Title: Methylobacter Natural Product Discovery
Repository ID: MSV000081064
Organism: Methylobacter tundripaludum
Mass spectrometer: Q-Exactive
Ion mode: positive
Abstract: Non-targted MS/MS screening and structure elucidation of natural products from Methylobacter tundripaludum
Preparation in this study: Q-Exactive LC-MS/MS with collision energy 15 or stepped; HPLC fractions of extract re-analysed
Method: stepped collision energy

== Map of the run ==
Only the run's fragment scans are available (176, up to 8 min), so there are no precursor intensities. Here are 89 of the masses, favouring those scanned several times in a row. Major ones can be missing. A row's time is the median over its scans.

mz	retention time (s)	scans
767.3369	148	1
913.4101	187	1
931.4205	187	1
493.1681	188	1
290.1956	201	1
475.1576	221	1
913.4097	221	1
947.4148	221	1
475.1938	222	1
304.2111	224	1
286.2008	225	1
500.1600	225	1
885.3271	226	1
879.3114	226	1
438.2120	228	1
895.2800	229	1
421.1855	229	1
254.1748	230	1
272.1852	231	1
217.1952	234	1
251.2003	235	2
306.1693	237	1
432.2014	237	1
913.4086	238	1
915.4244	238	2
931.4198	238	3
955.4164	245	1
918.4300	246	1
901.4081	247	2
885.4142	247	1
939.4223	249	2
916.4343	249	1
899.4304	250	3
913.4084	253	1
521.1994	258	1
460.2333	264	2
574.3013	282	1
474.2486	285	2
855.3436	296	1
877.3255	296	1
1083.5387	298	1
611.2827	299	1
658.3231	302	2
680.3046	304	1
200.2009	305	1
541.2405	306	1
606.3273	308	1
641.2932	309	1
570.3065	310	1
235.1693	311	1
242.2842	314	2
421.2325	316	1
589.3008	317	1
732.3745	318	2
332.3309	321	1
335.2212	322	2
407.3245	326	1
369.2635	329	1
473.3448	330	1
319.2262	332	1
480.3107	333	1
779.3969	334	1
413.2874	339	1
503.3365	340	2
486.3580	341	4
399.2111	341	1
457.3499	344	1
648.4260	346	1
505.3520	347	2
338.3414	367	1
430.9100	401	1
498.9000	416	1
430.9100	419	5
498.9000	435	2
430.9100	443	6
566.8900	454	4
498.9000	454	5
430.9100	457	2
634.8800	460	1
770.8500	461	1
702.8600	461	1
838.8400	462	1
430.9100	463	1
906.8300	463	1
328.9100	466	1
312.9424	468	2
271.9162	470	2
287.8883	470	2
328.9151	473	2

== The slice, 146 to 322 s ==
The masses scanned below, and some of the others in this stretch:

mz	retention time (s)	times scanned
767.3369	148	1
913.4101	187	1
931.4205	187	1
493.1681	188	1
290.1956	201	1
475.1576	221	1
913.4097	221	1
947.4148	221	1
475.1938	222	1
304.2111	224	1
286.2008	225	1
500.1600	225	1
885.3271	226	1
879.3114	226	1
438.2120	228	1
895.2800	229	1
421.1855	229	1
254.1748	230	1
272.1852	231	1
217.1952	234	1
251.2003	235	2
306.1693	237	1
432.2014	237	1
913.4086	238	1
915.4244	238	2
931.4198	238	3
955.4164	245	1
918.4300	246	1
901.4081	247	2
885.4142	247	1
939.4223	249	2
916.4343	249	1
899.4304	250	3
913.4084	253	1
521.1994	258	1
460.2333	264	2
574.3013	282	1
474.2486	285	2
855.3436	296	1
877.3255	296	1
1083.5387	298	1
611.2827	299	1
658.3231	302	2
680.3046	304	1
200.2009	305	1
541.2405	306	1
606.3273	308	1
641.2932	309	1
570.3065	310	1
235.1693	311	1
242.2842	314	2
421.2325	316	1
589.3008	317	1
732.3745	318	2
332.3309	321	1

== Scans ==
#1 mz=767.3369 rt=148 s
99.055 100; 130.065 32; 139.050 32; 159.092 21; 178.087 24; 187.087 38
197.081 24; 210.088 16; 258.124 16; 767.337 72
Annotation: Best ion formula, uncertain: C36H47N8O11+.
Peak assignments: 767.337: precursor | 258.124: C14H16N3O2+ | 210.088: C9H12N3O3+ | 197.081: C10H13O4+ | 187.087: C11H11N2O+ | 178.087: C10H12NO2+ | 159.092: C10H11N2+ | 139.050: C6H7N2O2+ | 130.065: C9H8N+ | 99.055: C4H7N2O+

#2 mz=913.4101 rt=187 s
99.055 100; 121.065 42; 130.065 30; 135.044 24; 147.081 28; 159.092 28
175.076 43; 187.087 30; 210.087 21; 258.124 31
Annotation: Best ion formula, uncertain: C46H57N8O12+.
Peak assignments: 258.124: C14H16N3O2+ | 210.087: C9H12N3O3+ | 187.087: C11H11N2O+ | 175.076: C11H11O2+ | 159.092: C10H11N2+ | 147.081: C10H11O+ | 135.044: C8H7O2+ | 130.065: C9H8N+ | 121.065: C8H9O+ | 99.055: C4H7N2O+

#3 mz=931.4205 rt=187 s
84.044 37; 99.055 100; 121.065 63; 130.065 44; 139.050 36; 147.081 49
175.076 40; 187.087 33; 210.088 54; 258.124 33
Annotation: Ion C46H59N8O13+, likely [M+H]+ of C46H58N8O13; structure open.
Peak assignments: 258.124: C14H16N3O2+ | 210.088: C9H12N3O3+ | 187.087: C11H11N2O+ | 175.076: C11H11O2+ | 147.081: C10H11O+ | 139.050: C6H7N2O2+ | 130.065: C9H8N+ | 121.065: C8H9O+ | 99.055: C4H7N2O+ | 84.044: C4H6NO+

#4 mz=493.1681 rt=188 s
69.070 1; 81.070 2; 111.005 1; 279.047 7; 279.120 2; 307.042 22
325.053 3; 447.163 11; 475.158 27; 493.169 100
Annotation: Ion C22H30NaO11+, likely [M+Na]+ of C22H30O11; structure open.
Peak assignments: 493.169: precursor | 475.158: C22H28NaO10+ loss of H2O | 447.163: C21H28NaO9+ loss of CH2O2 | 325.053: C12H14NaO9+ loss of C10H16O2 | 307.042: C12H12NaO8+ loss of C10H18O3 | 279.120: C13H20NaO5+ | 279.047: C11H12NaO7+ | 81.070: C6H9+

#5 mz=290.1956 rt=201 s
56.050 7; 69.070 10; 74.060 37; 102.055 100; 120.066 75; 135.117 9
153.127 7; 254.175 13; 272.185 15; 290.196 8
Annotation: Ion C14H28NO5+, likely [M+H]+ of C14H27NO5; structure open. Likely class: Carboxylic acids and derivatives.
Peak assignments: 290.196: precursor | 272.185: C14H26NO4+ loss of H2O | 254.175: C14H24NO3+ loss of 2 H2O | 153.127: C10H17O+ loss of C4H11NO4 | 135.117: C10H15+ | 120.066: C4H10NO3+ loss of C10H18O2 | 102.055: C4H8NO2+ loss of C10H20O3 | 74.060: C3H8NO+ | 69.070: C5H9+ | 56.050: C3H6N+
Structure candidates for C14H27NO5 [M+H]+, most likely first: 3-hydroxydecanoyl homoserine, CCCCCCCC(O)CC(=O)NC(CCO)C(=O)O (in silico) 12% | none of these 88%

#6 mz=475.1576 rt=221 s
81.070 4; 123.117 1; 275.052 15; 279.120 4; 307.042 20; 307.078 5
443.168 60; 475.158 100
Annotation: Ion formula C22H28NaO10+; adduct and structure open.

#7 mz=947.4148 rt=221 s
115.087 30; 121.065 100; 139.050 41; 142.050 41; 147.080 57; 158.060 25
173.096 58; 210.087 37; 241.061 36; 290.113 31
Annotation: Best ion formula, uncertain: C46H59N8O14+. A better scan would help confirm this.
Peak assignments: 290.113: C14H16N3O4+ | 241.061: C13H9N2O3+ | 210.087: C9H12N3O3+ | 173.096: C12H13O+ | 158.060: C10H8NO+ | 147.080: C10H11O+ | 142.050: C6H8NO3+ | 139.050: C6H7N2O2+ | 121.065: C8H9O+ | 115.087: C5H11N2O+

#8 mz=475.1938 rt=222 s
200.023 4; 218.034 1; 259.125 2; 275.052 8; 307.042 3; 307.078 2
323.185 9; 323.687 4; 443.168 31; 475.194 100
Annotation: Losses from the precursor: CH4O to 443.168. No formula scored well. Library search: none.

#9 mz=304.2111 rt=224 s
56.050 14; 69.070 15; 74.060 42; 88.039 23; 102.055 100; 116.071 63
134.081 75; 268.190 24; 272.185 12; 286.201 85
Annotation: Level 3: related to the [M+H]+ ion of 3-hydroxypentanoyl homoserine, CCC(O)CC(=O)NC(CCO)C(=O)O, with +C6H12 (+84.0939 Da). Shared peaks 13, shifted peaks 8. Ion C15H30NO5+, neutral C15H29NO5.
Peak assignments: 286.201: C15H28NO4+ loss of H2O | 272.185: C14H26NO4+ loss of CH4O | 268.190: C15H26NO3+ loss of 2 H2O | 134.081: C5H12NO3+ loss of C10H18O2 | 116.071: C5H10NO2+ loss of C10H20O3 | 102.055: C4H8NO2+ | 88.039: C3H6NO2+ | 74.060: C3H8NO+ | 56.050: C3H6N+

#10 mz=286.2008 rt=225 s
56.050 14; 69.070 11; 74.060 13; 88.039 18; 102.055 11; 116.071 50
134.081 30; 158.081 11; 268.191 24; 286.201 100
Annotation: Elutes with scan 9, and together they fit one molecule, C15H29NO5, as [M+H]+ there and [M+H-H2O]+ here. The ion is then C15H28NO4+.
Peak assignments: 286.201: precursor | 268.191: C15H26NO3+ loss of H2O | 158.081: C7H12NO3+ loss of C8H16O | 134.081: C5H12NO3+ loss of C10H16O | 116.071: C5H10NO2+ loss of C10H18O2 | 102.055: C4H8NO2+ loss of C11H20O2 | 88.039: C3H6NO2+ loss of C12H22O2 | 74.060: C3H8NO+ | 69.070: C5H9+ | 56.050: C3H6N+

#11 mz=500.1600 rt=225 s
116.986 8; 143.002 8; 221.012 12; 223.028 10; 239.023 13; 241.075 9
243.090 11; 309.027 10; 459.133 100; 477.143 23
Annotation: Likely metal adduct ion.

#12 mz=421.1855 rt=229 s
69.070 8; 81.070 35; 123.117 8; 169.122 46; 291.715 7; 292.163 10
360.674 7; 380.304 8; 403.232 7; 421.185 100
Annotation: Best ion formula, uncertain: C22H29O8+.

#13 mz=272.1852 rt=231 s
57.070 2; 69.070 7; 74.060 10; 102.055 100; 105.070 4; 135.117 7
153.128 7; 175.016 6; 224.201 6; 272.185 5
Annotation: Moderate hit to 3-hydroxy-C10-homoserine lactone, CCCCCCCC(O)CC(=O)NC1CCOC1=O; C14H25NO4 as [M+H]+. The formula is firmer than the structure.
Peak assignments: 272.185: precursor | 153.128: C10H17O+ loss of C4H9NO3 | 135.117: C10H15+ loss of C4H11NO4 | 102.055: C4H8NO2+ loss of C10H18O2 | 74.060: C3H8NO+ loss of C11H18O3 | 69.070: C5H9+ | 57.070: C4H9+

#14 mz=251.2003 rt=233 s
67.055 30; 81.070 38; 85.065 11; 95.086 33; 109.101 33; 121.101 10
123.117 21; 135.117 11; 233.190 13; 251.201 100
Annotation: Ion formula C16H27O2+; adduct and structure open. Likely class: Fatty Acyls.
Peak assignments: 251.201: precursor | 233.190: C16H25O+ loss of H2O | 135.117: C10H15+ loss of C6H12O2 | 123.117: C9H15+ loss of C7H12O2 | 121.101: C9H13+ loss of C7H14O2 | 109.101: C8H13+ loss of C8H14O2 | 95.086: C7H11+ loss of C9H16O2 | 85.065: C5H9O+ loss of C11H18O | 81.070: C6H9+ loss of C10H18O2 | 67.055: C5H7+ loss of C11H20O2

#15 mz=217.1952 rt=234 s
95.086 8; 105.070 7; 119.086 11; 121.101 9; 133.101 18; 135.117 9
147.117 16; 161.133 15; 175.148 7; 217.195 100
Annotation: Ion formula C16H25+; adduct and structure open.
Peak assignments: 217.195: precursor | 175.148: C13H19+ loss of C3H6 | 161.133: C12H17+ loss of C4H8 | 147.117: C11H15+ loss of C5H10 | 135.117: C10H15+ loss of C6H10 | 133.101: C10H13+ loss of C6H12 | 121.101: C9H13+ loss of C7H12 | 119.086: C9H11+ loss of C7H14 | 105.070: C8H9+ loss of C8H16 | 95.086: C7H11+ loss of C9H14

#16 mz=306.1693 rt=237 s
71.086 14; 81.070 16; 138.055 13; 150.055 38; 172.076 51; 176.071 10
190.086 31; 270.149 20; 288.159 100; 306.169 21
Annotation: Ion C17H24NO4+, likely [M+H]+ of C17H23NO4; structure open.
Peak assignments: 306.169: precursor | 288.159: C17H22NO3+ loss of H2O | 270.149: C17H20NO2+ loss of 2 H2O | 190.086: C11H12NO2+ loss of C6H12O2 | 176.071: C10H10NO2+ loss of C7H14O2 | 172.076: C11H10NO+ loss of C6H14O3 | 150.055: C8H8NO2+ loss of C9H16O2 | 138.055: C7H8NO2+ loss of C10H16O2 | 81.070: C6H9+ | 71.086: C5H11+

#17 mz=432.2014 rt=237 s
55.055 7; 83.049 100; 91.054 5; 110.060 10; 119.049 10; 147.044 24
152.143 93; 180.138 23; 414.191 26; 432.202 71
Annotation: Level 4: C23H30NO7+.
Peak assignments: 432.202: precursor | 414.191: C23H28NO6+ loss of H2O | 180.138: C11H18NO+ | 152.143: C10H18N+ | 147.044: C9H7O2+ | 119.049: C8H7O+ | 110.060: C6H8NO+ | 91.054: C7H7+ | 83.049: C5H7O+ | 55.055: C4H7+

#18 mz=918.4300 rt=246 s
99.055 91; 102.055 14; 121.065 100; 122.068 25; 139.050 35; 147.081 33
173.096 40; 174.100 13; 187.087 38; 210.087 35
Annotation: Fragments with one fitting formula: 139.050 C6H7N2O2+, 121.065 C8H9O+, 102.055 C4H8NO2+, 99.055 C4H7N2O+. No formula scored well. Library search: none.

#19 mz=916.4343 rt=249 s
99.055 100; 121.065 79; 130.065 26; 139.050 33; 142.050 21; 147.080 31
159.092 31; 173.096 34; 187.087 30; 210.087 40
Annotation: Fragments with one fitting formula: 159.092 C10H11N2+, 142.050 C6H8NO3+, 139.050 C6H7N2O2+, 130.065 C9H8N+, 121.065 C8H9O+, 99.055 C4H7N2O+. Commonly read as 159.092 (tryptophan immonium), 130.065 (indole methylene), though other structures fit. No formula scored well. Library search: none.

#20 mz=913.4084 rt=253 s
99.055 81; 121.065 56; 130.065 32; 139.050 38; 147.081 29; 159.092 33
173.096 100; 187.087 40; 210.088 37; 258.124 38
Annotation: Ion C46H57N8O12+, likely [M+H]+ of C46H56N8O12; structure open. A better scan would help confirm this.
Peak assignments: 258.124: C14H16N3O2+ | 210.088: C9H12N3O3+ | 187.087: C11H11N2O+ | 173.096: C12H13O+ | 159.092: C10H11N2+ | 147.081: C10H11O+ | 139.050: C6H7N2O2+ | 130.065: C9H8N+ | 121.065: C8H9O+ | 99.055: C4H7N2O+

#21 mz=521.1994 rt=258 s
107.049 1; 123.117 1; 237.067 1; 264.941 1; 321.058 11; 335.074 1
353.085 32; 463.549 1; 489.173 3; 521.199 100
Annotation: Ion C24H34NaO11+, likely [M+Na]+ of C24H34O11; structure open.
Peak assignments: 521.199: precursor | 489.173: C23H30NaO10+ loss of CH4O | 353.085: C14H18NaO9+ loss of C10H16O2 | 321.058: C13H14NaO8+

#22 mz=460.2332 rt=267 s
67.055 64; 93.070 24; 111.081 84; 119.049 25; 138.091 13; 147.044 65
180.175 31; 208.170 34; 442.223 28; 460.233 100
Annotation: Ion C25H34NO7+; neutral C25H33NO7, RDBE 10; structure open.
Peak assignments: 460.233: precursor | 442.223: C25H32NO6+ loss of H2O | 208.170: C13H22NO+ | 180.175: C12H22N+ | 147.044: C9H7O2+ | 138.091: C8H12NO+ | 119.049: C8H7O+ | 111.081: C7H11O+ | 93.070: C7H9+ | 67.055: C5H7+

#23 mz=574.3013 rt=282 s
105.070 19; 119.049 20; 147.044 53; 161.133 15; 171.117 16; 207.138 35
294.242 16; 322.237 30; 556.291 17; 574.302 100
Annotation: Best ion formula, uncertain: C31H44NO9+.
Peak assignments: 574.302: precursor | 556.291: C31H42NO8+ loss of H2O | 322.237: C19H32NO3+ | 294.242: C18H32NO2+ | 207.138: C13H19O2+ | 171.117: C13H15+ | 161.133: C12H17+ | 147.044: C9H7O2+ | 119.049: C8H7O+ | 105.070: C8H9+

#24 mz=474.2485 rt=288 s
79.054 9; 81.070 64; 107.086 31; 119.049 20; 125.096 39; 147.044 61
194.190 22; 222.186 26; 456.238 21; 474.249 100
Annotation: Best ion formula, uncertain: C26H36NO7+.
Peak assignments: 474.249: precursor | 456.238: C26H34NO6+ loss of H2O | 222.186: C14H24NO+ | 194.190: C13H24N+ | 147.044: C9H7O2+ | 125.096: C8H13O+ | 119.049: C8H7O+ | 107.086: C8H11+ | 81.070: C6H9+ | 79.054: C6H7+

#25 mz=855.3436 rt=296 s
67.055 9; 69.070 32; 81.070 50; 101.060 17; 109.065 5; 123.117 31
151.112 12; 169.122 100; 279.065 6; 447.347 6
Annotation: Fragments with one fitting formula: 169.122 C10H17O2+, 151.112 C10H15O+, 123.117 C9H15+, 101.060 C5H9O2+, 81.070 C6H9+, 69.070 C5H9+, 67.055 C5H7+. No formula scored well. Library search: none.

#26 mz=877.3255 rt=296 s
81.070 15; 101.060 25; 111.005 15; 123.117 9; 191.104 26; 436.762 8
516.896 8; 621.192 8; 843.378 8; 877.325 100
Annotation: Fragments with one fitting formula: 123.117 C9H15+, 101.060 C5H9O2+, 81.070 C6H9+. No formula scored well. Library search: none.

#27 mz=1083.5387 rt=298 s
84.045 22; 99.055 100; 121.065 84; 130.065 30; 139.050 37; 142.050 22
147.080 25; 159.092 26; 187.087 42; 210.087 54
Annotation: Fragments with one fitting formula: 159.092 C10H11N2+, 142.050 C6H8NO3+, 139.050 C6H7N2O2+, 130.065 C9H8N+, 121.065 C8H9O+, 99.055 C4H7N2O+, 84.045 C4H6NO+. Commonly read as 159.092 (tryptophan immonium), 130.065 (indole methylene), 84.045 (glutamate or glutamine fragment), though other structures fit. No formula scored well. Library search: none.

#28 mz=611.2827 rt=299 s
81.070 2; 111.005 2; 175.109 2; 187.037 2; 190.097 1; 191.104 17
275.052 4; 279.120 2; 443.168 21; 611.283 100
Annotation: Best ion formula, uncertain: C32H44NaO10+.
Peak assignments: 611.283: precursor | 443.168: C22H28NaO8+ loss of C10H16O2 | 279.120: C13H20NaO5+ | 275.052: C12H12NaO6+ | 191.104: C10H16NaO2+ | 187.037: C9H8NaO3+ | 175.109: C10H16NaO+ | 111.005: C3H4NaO3+ | 81.070: C6H9+

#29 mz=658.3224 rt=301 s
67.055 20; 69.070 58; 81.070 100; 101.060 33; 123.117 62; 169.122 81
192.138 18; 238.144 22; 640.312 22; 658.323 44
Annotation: Losses from the precursor: H2O to 640.312. Ranked ion formulas (unconfirmed): C35H48NO11+ 0.81. Under C35H48NO11+: fragment formulas: 640.312 C35H46NO10+, 238.144 C13H20NO3+, 192.138 C12H18NO+, 169.122 C10H17O2+, 123.117 C9H15+, 101.060 C5H9O2+, 81.070 C6H9+, 69.070 C5H9+, 67.055 C5H7+. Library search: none.

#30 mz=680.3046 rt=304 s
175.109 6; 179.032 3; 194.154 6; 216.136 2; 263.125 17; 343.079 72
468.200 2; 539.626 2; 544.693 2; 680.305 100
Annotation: Ranked ion formulas (unconfirmed): C35H47NNaO11+ 0.16. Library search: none.

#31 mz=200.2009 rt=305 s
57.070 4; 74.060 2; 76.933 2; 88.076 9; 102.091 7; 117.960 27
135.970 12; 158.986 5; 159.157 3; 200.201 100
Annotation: Ion C12H26NO+, likely [M+H]+ of C12H25NO; structure open.

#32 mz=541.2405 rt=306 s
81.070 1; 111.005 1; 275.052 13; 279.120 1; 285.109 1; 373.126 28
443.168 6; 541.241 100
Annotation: Ion C28H38NaO9+, likely [M+Na]+ of C28H38O9; structure open.
Peak assignments: 541.241: precursor | 443.168: C22H28NaO8+ loss of C6H10O | 373.126: C18H22NaO7+ loss of C10H16O2 | 285.109: C15H18NaO4+ | 275.052: C12H12NaO6+

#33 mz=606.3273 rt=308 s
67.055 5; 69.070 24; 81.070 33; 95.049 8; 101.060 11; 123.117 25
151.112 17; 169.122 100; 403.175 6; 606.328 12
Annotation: Best ion formula, uncertain: C32H48NO10+. This ion alone may not settle the call.
Peak assignments: 606.328: precursor | 403.175: C22H27O7+ | 169.122: C10H17O2+ | 151.112: C10H15O+ | 123.117: C9H15+ | 101.060: C5H9O2+ | 95.049: C6H7O+ | 81.070: C6H9+ | 69.070: C5H9+ | 67.055: C5H7+

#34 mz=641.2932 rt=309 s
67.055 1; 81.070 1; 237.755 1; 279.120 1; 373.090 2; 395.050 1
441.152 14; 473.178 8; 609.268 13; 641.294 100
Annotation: Losses from the precursor: CH4O to 609.268. Fragments with one fitting formula: 81.070 C6H9+, 67.055 C5H7+. No formula scored well. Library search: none.

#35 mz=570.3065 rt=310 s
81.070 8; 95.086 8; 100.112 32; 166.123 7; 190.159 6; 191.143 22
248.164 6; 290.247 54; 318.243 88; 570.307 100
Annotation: Best ion formula, uncertain: C32H44NO8+. A better scan would help confirm this.
Peak assignments: 570.307: precursor | 318.243: C20H32NO2+ | 290.247: C19H32NO+ | 248.164: C15H22NO2+ | 191.143: C13H19O+ | 190.159: C13H20N+ | 166.123: C10H16NO+ | 100.112: C6H14N+ | 95.086: C7H11+ | 81.070: C6H9+

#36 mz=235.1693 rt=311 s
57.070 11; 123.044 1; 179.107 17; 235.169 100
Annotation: Likely 3,5-Ditert-butyl-4-hydroxybenzaldehyde, CC(C)(C)c1cc(C=O)cc(C(C)(C)C)c1O (C15H22O2, [M+H]+).
Peak assignments: 235.169: precursor | 179.107: C11H15O2+ (piece *c1cc(C=O)cc(C(C)(C)C)c1O) | 57.070: C4H9+ (piece *C(C)(C)C)
Structure candidates for C15H22O2 [M+H]+, most likely first: 3,5-Ditert-butyl-4-hydroxybenzaldehyde, CC(C)(C)c1cc(C=O)cc(C(C)(C)C)c1O 88% | 3,5-Di-tert-butylsalicylaldehyde, CC(C)(C)c1cc(C=O)c(O)c(C(C)(C)C)c1 6% | none of these 6%

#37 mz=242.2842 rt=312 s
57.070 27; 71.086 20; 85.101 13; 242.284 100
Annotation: Ion formula C16H36N+; adduct and structure open. Likely class: Organonitrogen compounds.
Peak assignments: 242.284: precursor | 85.101: C6H13+ loss of C10H23N | 71.086: C5H11+ loss of C11H25N | 57.070: C4H9+ loss of C12H27N

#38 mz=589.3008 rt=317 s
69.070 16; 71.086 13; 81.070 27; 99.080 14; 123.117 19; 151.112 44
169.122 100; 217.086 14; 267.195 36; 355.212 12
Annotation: Ranked ion formulas (unconfirmed): C32H45O10+ 0.80. Under C32H45O10+: assigned product ions: 355.212 C19H31O6+, 267.195 C16H27O3+, 217.086 C13H13O3+, 169.122 C10H17O2+, 151.112 C10H15O+, 123.117 C9H15+, 99.080 C6H11O+, 81.070 C6H9+, 71.086 C5H11+, 69.070 C5H9+. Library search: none.

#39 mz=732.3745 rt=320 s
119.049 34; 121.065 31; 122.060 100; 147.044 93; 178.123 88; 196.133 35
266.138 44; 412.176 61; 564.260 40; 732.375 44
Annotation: Ranked ion formulas (unconfirmed): C42H54NO10+ 0.68. If right, neutral C42H53NO10, [M+H]+. Under C42H54NO10+: fragment formulas: 564.260 C32H38NO8+, 412.176 C23H26NO6+, 266.138 C14H20NO4+, 196.133 C11H18NO2+, 178.123 C11H16NO+, 147.044 C9H7O2+, 122.060 C7H8NO+, 121.065 C8H9O+, 119.049 C8H7O+. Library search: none.

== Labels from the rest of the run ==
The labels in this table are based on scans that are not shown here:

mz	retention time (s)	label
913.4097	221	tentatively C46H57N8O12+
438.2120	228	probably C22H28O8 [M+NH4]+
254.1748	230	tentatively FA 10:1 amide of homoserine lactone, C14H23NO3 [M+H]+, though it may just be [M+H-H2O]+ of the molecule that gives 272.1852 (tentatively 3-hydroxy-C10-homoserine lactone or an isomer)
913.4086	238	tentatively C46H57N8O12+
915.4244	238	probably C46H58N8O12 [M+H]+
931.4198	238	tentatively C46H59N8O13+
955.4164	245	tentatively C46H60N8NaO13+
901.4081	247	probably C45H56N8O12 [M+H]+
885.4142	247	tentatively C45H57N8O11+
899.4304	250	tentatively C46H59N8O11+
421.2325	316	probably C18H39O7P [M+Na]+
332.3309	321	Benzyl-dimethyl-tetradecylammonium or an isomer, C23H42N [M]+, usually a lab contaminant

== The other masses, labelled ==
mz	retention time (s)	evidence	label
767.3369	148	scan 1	tentatively C36H47N8O11+
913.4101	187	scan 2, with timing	probably [M+H-H2O]+ of the molecule that gives 931.4205 (C46H58N8O13)
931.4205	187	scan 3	probably C46H58N8O13 [M+H]+
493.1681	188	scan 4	probably C22H30O11 [M+Na]+
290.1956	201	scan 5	probably C14H27NO5 [M+H]+
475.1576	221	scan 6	probably C22H28NaO10+
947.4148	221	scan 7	tentatively C46H59N8O14+
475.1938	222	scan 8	not assigned
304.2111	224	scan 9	probably C15H29NO5 [M+H]+
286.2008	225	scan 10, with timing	probably [M+H-H2O]+ of the molecule that gives 304.2111 (C15H29NO5)
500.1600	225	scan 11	probably a metal adduct ion
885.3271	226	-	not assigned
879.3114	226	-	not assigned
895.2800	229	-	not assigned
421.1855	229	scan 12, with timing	probably [M+H]+ of the molecule that gives 438.2120 (C22H28O8)
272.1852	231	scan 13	tentatively 3-hydroxy-C10-homoserine lactone or an isomer, C14H25NO4 [M+H]+
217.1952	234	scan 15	C16H25+
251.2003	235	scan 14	C16H27O2+
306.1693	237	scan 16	probably C17H23NO4 [M+H]+
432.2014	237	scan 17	C23H30NO7+
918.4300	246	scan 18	not assigned
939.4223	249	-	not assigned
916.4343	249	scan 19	not assigned
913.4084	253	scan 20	probably C46H56N8O12 [M+H]+
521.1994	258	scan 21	probably C24H34O11 [M+Na]+
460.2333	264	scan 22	C25H34NO7+
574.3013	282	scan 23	tentatively C31H44NO9+
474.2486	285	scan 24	tentatively C26H36NO7+
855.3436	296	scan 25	not assigned
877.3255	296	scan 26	not assigned
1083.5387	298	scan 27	not assigned
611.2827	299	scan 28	tentatively C32H44NaO10+
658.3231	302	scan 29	not assigned
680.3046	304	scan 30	not assigned
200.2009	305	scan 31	probably C12H25NO [M+H]+
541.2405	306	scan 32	probably C28H38O9 [M+Na]+
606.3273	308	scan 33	tentatively C32H48NO10+
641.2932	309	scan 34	not assigned
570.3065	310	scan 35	tentatively C32H44NO8+
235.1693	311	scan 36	likely 3,5-Ditert-butyl-4-hydroxybenzaldehyde, C15H22O2 [M+H]+, usually a lab contaminant
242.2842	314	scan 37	C16H36N+
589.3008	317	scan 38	not assigned
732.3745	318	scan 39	not assigned

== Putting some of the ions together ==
- At 187 s, 2 masses probably come from one molecule, C46H58N8O13: 931.4205 [M+H]+ and 913.4101 [M+H-H2O]+.
- At 224 s, 2 masses probably come from one molecule, C15H29NO5: 304.2111 [M+H]+ and 286.2008 [M+H-H2O]+.
- At 228 s, 2 masses probably come from one molecule, C22H28O8: 438.2120 [M+NH4]+ and 421.1855 [M+H]+.